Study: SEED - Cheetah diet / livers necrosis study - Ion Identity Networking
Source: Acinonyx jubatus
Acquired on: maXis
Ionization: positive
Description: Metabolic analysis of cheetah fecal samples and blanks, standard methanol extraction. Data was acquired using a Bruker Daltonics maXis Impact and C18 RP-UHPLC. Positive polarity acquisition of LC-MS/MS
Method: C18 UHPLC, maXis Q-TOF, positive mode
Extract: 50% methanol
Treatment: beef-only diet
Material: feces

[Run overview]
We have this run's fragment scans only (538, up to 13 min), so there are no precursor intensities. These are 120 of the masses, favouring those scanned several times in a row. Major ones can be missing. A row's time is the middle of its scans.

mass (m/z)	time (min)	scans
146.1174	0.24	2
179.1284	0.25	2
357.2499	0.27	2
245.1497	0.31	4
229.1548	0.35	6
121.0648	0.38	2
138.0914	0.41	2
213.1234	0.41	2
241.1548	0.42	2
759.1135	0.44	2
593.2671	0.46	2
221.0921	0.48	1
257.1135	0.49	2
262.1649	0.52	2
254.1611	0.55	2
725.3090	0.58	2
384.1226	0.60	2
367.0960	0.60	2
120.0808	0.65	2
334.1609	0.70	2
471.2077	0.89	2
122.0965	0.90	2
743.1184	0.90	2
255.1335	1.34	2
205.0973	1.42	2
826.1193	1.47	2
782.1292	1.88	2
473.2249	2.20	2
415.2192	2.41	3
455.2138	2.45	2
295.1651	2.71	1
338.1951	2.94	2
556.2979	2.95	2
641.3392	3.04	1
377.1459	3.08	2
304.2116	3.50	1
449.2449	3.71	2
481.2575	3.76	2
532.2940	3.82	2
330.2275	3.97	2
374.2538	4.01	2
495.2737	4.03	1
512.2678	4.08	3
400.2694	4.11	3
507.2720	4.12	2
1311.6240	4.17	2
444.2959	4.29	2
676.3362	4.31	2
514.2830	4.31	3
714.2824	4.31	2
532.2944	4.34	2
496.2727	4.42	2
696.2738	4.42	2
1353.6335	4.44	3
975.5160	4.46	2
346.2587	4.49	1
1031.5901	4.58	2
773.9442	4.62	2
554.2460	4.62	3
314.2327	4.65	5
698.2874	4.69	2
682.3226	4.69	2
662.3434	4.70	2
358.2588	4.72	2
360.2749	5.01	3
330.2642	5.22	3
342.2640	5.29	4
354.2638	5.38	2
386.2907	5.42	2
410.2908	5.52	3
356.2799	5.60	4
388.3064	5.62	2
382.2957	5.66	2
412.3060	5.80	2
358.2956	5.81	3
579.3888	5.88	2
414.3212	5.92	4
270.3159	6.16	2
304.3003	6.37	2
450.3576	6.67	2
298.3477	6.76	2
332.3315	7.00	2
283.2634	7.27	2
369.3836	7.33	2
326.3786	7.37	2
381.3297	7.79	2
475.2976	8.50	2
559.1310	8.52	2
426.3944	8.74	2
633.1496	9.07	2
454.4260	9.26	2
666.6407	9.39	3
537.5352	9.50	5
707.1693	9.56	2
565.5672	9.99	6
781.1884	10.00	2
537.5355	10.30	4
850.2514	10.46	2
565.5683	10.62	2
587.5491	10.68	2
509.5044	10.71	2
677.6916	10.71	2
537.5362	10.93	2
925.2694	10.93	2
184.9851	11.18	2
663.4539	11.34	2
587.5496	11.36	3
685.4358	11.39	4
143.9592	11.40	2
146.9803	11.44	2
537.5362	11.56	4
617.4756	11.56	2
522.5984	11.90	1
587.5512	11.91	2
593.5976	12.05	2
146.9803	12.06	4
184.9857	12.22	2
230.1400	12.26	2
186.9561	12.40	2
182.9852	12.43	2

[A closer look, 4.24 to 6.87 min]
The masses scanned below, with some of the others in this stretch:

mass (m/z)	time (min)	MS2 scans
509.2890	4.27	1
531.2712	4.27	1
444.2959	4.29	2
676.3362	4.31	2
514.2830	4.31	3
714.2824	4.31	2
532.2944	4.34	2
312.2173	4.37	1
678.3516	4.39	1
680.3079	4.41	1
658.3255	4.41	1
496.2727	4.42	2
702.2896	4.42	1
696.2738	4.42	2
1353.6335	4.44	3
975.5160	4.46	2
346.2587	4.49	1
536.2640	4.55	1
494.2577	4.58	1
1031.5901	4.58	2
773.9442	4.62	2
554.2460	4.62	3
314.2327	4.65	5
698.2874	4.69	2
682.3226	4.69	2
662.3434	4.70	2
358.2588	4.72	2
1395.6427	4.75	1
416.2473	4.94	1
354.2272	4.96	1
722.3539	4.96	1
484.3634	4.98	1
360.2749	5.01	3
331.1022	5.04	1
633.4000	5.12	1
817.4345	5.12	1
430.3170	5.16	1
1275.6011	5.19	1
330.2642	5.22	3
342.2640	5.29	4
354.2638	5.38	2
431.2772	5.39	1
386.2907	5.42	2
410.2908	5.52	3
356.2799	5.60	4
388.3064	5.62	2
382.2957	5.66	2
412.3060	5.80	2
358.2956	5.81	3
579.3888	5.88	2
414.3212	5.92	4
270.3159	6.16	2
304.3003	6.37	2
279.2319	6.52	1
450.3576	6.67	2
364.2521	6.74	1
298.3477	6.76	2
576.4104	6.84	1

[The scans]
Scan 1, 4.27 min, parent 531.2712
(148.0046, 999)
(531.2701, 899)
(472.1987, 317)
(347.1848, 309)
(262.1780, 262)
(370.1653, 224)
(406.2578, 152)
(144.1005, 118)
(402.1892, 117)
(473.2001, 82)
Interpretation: Neutral losses: C3H9N to 472.1987. Peaks explained: 472.1987 C20H35NNaO8S+, 347.1848 C20H27O5+, 262.1780 C14H25NNaO2+, 148.0046 C2H7NNaO3S+. Likely formula C23H44N2O8S ([M+Na]+, ion C23H44N2NaO8S+).
Ranked candidates for C23H44N2O8S [M+Na]+:
- C[N+](C)(C)CC(CC(=O)[O-])OC(=O)CCCCCCCCCCCCC(=O)NCCS(=O)(=O)O (in silico) (0.20)
- not listed (0.80)

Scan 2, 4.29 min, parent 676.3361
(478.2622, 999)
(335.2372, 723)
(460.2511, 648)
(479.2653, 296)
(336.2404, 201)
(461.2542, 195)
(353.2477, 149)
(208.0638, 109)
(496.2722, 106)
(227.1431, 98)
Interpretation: Neutral losses: C6H12O6 to 496.2722. Peaks explained: 478.2622 C26H40NO5S+, 335.2372 C24H31O+. Likely formula C32H53NO12S ([M+H]+, ion C32H54NO12S+). Class: Steroids and steroid derivatives.

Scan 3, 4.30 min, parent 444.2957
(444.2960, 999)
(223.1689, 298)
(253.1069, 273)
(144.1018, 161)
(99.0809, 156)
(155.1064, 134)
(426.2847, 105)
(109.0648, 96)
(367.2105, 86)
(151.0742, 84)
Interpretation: Neutral losses: H2O to 426.2847. Fragment formulas: 223.1689 C14H23O2+, 144.1018 C7H14NO2+, 99.0809 C6H11O+. Best ion formula, uncertain: C23H42NO7+.

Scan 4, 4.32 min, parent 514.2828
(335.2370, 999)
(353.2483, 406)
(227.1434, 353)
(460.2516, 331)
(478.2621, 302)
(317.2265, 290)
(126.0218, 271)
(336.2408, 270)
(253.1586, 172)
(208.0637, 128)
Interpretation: Neutral losses: 2 H2O to 478.2621, 3 H2O to 460.2516. Likely 7-oxo-taurodeoxycholate, CC(CCC(=O)NCCS(=O)(=O)O)C1CCC2C3C(=O)CC4CC(O)CCC4(C)C3CC(O)C12C (C26H43NO7S, [M+H]+). Class: Steroids and steroid derivatives.
Ranked candidates for C26H43NO7S [M+H]+:
- 7-oxo-taurodeoxycholate, CC(CCC(=O)NCCS(=O)(=O)O)C1CCC2C3C(=O)CC4CC(O)CCC4(C)C3CC(O)C12C (0.70)
- not listed (0.30)

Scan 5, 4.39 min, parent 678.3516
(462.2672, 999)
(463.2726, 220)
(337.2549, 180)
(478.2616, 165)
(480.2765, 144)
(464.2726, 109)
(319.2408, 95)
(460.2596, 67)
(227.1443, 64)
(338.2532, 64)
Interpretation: Assigned ions: 338.2532 C16H36NO6+, 337.2549 C21H37OS+. The ion is C32H56NO12S+.

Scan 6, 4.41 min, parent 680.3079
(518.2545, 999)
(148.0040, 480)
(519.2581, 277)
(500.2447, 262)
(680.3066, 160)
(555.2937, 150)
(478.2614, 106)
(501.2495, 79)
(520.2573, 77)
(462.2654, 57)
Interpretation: Neutral losses: C6H10O5 to 518.2545, C6H12O6 to 500.2447. Assigned product ions: 518.2545 C26H41NNaO6S+, 500.2447 C26H39NNaO5S+. Best ion formula, uncertain: C32H51NNaO11S+.

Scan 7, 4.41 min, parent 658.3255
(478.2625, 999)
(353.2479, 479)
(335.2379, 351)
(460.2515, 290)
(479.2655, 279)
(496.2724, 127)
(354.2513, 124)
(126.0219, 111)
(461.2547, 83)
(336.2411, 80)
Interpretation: Neutral losses: C6H10O5 to 496.2724, C6H12O6 to 478.2625. Assigned ions: 478.2625 C26H40NO5S+, 460.2515 C26H38NO4S+, 353.2479 C24H33O2+, 335.2379 C24H31O+. Likely formula C32H51NO11S ([M+H]+, ion C32H52NO11S+). Class: Steroids and steroid derivatives.
Ranked candidates for C32H51NO11S [M+H]+:
- CC(CCC(=O)NCCS(=O)(=O)O)C1CCC2C3C(OC4OC(CO)C(O)C(O)C4O)CC4=CC(=O)CCC4(C)C3CCC12C (in silico) (0.15)
- not listed (0.85)

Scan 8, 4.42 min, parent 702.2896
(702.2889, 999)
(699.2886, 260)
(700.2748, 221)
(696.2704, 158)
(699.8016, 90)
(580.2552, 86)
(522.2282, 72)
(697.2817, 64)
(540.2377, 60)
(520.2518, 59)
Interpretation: Appears at about the same time as scan 7, and the two masses fit one molecule, C32H51NO11S, as [M+H]+ there and [M+2Na-H]+ here. Without that clue: Neutral losses: C6H10O5 to 540.2377, C6H12O6 to 522.2282. Formula: undetermined. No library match.

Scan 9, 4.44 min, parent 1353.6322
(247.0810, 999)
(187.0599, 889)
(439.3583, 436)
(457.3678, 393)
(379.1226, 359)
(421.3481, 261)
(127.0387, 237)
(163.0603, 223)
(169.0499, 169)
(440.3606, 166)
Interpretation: Best ion formula, uncertain: C63H101O31+. Class: Organooxygen compounds.

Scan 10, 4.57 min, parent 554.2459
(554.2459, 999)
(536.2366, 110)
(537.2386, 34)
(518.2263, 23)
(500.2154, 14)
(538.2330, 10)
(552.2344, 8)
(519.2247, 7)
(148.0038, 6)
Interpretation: Neutral losses: H2O to 536.2366, 2 H2O to 518.2263, 3 H2O to 500.2154. Formula: undetermined. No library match.

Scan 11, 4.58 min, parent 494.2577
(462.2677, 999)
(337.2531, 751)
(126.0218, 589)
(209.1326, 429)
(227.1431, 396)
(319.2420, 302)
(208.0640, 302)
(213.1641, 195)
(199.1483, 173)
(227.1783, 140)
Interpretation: Formula: undetermined. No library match.

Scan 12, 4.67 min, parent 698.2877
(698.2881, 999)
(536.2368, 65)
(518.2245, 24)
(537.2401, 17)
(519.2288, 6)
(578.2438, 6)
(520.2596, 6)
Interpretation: Neutral losses: C6H10O5 to 536.2368, C6H12O6 to 518.2245. Ranked ion formulas (unconfirmed): C30H52NO13S2+ 0.73. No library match.

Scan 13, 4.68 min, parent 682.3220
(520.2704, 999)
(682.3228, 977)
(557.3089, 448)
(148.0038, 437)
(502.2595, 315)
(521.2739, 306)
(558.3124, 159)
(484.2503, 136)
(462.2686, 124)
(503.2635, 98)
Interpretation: Neutral losses: C6H10O5 to 520.2704, C6H12O6 to 502.2595. Assigned product ions: 557.3089 C30H46NaO8+, 520.2704 C26H43NNaO6S+, 502.2595 C26H41NNaO5S+. Likely formula C32H53NO11S ([M+Na]+, ion C32H53NNaO11S+). Class: Steroids and steroid derivatives.
Ranked candidates for C32H53NO11S [M+Na]+:
- CC(CCC(=O)NCCS(=O)(=O)O)C1CCC2C3C(=O)CC4CC(OC5OC(CO)C(O)C(O)C5O)CCC4(C)C3CCC12C (in silico) (0.14)
- CC(CCC(=O)NCCS(=O)(=O)O)C1CCC2C3C(OC4OC(CO)C(O)C(O)C4O)CC4CC(=O)CCC4(C)C3CCC12C (in silico) (0.04)
- not listed (0.82)

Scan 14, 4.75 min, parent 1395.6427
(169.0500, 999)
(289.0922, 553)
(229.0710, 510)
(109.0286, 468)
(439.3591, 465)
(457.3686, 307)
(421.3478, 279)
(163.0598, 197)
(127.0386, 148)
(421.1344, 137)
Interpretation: Small ions: 109.0286 C6H5O2+. Formula: undetermined. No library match.

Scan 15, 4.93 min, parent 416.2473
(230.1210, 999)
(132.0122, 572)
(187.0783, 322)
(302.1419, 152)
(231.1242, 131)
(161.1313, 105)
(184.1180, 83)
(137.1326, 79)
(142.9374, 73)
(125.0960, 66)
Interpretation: Best ion formula, uncertain: C21H38NO5S+. A better scan would help confirm this.

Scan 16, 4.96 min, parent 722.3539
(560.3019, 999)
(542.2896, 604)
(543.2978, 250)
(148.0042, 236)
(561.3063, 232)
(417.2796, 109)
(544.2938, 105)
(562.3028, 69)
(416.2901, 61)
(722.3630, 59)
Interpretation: Neutral losses: C6H10O5 to 560.3019, C6H12O6 to 542.2896. Formula: undetermined. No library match.

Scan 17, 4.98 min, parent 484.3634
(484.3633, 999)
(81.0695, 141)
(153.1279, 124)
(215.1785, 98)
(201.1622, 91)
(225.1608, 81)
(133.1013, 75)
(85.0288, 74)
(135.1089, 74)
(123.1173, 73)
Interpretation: Fragments: 153.1279 C10H17O+, 133.1013 C10H13+, 85.0288 C4H5O2+, 81.0695 C6H9+. Best ion formula, uncertain: C27H50NO6+.

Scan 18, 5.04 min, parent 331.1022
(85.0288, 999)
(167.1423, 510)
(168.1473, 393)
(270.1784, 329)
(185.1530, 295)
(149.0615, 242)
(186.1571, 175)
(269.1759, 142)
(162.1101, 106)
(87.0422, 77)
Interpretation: Best ion formula, uncertain: C14H19O9+. Much of the strong signal is not assigned to this ion.

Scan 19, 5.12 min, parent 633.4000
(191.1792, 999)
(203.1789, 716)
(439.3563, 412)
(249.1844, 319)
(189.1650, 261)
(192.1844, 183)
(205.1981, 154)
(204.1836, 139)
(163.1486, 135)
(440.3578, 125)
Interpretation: Peaks explained: 439.3563 C30H47O2+, 249.1844 C16H25O2+, 203.1789 C15H23+, 191.1792 C14H23+. [M+H]+ of C36H56O9; probably Calenduloside E, CC1(C)CCC2(C(=O)O)CCC3(C)C(=CCC4C5(C)CCC(OC6OC(C(=O)O)C(O)C(O)C6O)C(C)(C)C5CCC43C)C2C1 or a near isomer. Class: Prenol lipids.

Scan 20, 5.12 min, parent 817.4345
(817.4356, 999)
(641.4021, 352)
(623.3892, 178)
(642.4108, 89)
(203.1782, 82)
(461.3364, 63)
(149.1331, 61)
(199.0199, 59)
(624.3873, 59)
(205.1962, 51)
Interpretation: Neutral losses: C6H8O6 to 641.4021. [M+Na]+ of C42H66O14; probably Wedelin, CC1(C)CCC2(C(=O)OC3OC(CO)C(O)C(O)C3O)CCC3(C)C(=CCC4C5(C)CCC(OC6OC(C(=O)O)C(O)C(O)C6O)C(C)(C)C5CCC43C)C2C1 or a near isomer. Class: Prenol lipids.
Ranked candidates for C42H66O14 [M+Na]+:
- Wedelin, CC1(C)CCC2(C(=O)OC3OC(CO)C(O)C(O)C3O)CCC3(C)C(=CCC4C5(C)CCC(OC6OC(C(=O)O)C(O)C(O)C6O)C(C)(C)C5CCC43C)C2C1 (0.21)
- CC1CCC2(C(=O)OC3OC(CO)C(O)C(O)C3O)CCC3(C)C(=CCC4C5(C)CCC(OC6OC(C(=O)O)C(O)C(O)C6O)C(C)(C)C5CCC43C)C2C1C (0.07)
- CC1(C(=O)OC2OC(CO)C(O)C(O)C2O)CCC2(C)CCC3(C)C(=CCC4C5(C)CCC(OC6OC(C(=O)O)C(O)C(O)C6O)C(C)(C)C5CCC43C)C2C1 (0.03)
- not listed (0.69)

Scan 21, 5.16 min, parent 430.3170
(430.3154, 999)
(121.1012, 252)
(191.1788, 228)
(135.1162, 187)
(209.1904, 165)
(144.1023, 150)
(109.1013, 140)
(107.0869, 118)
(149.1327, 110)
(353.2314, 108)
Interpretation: Likely formula C23H43NO6 ([M+H]+, ion C23H44NO6+). Class: Fatty Acyls.

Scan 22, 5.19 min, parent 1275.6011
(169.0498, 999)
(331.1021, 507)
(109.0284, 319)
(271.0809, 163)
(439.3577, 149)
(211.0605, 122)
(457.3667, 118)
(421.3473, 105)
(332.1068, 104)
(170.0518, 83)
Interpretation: Peaks explained: 331.1021 C14H19O9+, 169.0498 C8H9O4+. [M+H]+ of C61H94O28; probably Soyasaponin Af, CC(=O)OCC1OC(OC2C(O)COC(OC3C(O)C(C)(C)CC4C5=CCC6C7(C)CCC(OC8OC(C(=O)O)C(O)C(O)C8OC8OC(CO)C(O)C(O)C8O)C(C)(CO)C7CCC6(C)C5(C)CCC43C)C2O)C(OC(C)=O)C(OC(C)=O)C1OC(C)=O or a near isomer. Class: Organooxygen compounds.

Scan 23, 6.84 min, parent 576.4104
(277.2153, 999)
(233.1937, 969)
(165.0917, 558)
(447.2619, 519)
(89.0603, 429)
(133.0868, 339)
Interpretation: Peaks explained: 277.2153 C18H29O2+, 165.0917 C10H13O2+, 133.0868 C6H13O3+, 89.0603 C4H9O2+. Likely formula C30H54O9 ([M+NH4]+, ion C30H58NO9+).
Ranked candidates for C30H54O9 [M+NH4]+:
- Anapoe-X-114, CC(C)(C)CC(C)(C)c1ccc(OCCOCCOCCOCCOCCOCCOCCOCCO)cc1 (0.44)
- CCCCCCCCc1ccc(OCCOCCOCCOCCOCCOCCOCCOCCO)cc1 (0.05)
- not listed (0.51)

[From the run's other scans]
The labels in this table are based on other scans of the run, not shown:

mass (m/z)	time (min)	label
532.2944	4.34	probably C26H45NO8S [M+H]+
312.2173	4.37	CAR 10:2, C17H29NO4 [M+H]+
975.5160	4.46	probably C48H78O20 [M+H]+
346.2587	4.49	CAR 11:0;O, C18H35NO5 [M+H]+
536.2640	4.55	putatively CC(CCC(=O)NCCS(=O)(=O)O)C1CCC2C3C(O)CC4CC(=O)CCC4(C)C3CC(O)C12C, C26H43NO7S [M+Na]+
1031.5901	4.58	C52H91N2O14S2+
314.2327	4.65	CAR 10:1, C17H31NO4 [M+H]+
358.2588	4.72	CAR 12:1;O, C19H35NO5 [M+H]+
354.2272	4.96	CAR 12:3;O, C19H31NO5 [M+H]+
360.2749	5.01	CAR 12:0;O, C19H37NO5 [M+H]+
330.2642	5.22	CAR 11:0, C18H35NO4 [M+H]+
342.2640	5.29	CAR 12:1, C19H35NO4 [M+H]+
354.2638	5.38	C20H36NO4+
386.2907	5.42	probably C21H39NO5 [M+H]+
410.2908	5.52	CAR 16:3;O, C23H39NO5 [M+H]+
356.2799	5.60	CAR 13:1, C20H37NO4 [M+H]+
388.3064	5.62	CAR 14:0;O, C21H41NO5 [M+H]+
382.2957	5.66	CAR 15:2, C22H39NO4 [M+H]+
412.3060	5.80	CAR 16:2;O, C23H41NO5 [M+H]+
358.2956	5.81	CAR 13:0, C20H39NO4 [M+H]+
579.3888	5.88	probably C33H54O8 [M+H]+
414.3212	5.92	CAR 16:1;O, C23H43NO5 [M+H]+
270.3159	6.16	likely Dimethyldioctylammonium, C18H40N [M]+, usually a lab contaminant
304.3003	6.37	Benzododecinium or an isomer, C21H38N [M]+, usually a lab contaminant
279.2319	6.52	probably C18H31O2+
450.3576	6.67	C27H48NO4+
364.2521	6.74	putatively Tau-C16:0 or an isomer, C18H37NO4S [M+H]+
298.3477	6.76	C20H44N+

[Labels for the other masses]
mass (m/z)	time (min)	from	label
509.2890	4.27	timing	probably [M+H]+ of the molecule that gives 531.2712 (C23H44N2O8S)
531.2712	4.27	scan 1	probably C23H44N2O8S [M+Na]+
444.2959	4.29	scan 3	tentatively C23H42NO7+
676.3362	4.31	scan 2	probably C32H53NO12S [M+H]+
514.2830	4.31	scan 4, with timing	likely 7-oxo-taurodeoxycholate, C26H43NO7S [M+H]+, though it may just be [M+H-H2O]+ of the molecule that gives 532.2944 (C26H45NO8S)
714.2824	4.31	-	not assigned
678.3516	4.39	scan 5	probably C32H56NO12S+
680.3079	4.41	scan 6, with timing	probably [M+Na]+ of the molecule that gives 658.3255 (C32H51NO11S)
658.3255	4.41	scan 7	probably C32H51NO11S [M+H]+
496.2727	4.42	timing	probably [M+H-2H2O]+ of the molecule that gives 532.2944 (C26H45NO8S)
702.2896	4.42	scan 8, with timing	probably [M+2Na-H]+ of the molecule that gives 658.3255 (C32H51NO11S)
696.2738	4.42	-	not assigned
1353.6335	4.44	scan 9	tentatively C63H101O31+
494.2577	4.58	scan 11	not assigned
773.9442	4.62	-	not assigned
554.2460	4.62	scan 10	not assigned
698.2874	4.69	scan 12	not assigned
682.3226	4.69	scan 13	probably C32H53NO11S [M+Na]+
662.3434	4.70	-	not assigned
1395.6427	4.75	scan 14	not assigned
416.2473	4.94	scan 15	tentatively C21H38NO5S+
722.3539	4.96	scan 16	not assigned
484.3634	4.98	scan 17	tentatively C27H50NO6+
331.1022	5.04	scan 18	tentatively C14H19O9+ (the spectrum may be mixed)
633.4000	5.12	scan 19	likely Calenduloside E or an isomer, C36H56O9 [M+H]+
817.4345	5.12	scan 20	likely Wedelin or an isomer, C42H66O14 [M+Na]+
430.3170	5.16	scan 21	probably C23H43NO6 [M+H]+
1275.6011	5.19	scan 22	likely Soyasaponin Af or an isomer, C61H94O28 [M+H]+
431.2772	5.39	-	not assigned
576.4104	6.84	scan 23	probably C30H54O9 [M+NH4]+

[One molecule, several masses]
- At 4.27 min, 2 masses probably come from one molecule, C23H44N2O8S: 531.2712 [M+Na]+ and 509.2890 [M+H]+.
- At 4.34 min, 2 masses probably come from one molecule, C26H45NO8S: 532.2944 [M+H]+ and 496.2727 [M+H-2H2O]+.
- At 4.41 min, 3 masses probably come from one molecule, C32H51NO11S: 658.3255 [M+H]+, 680.3079 [M+Na]+ and 702.2896 [M+2Na-H]+.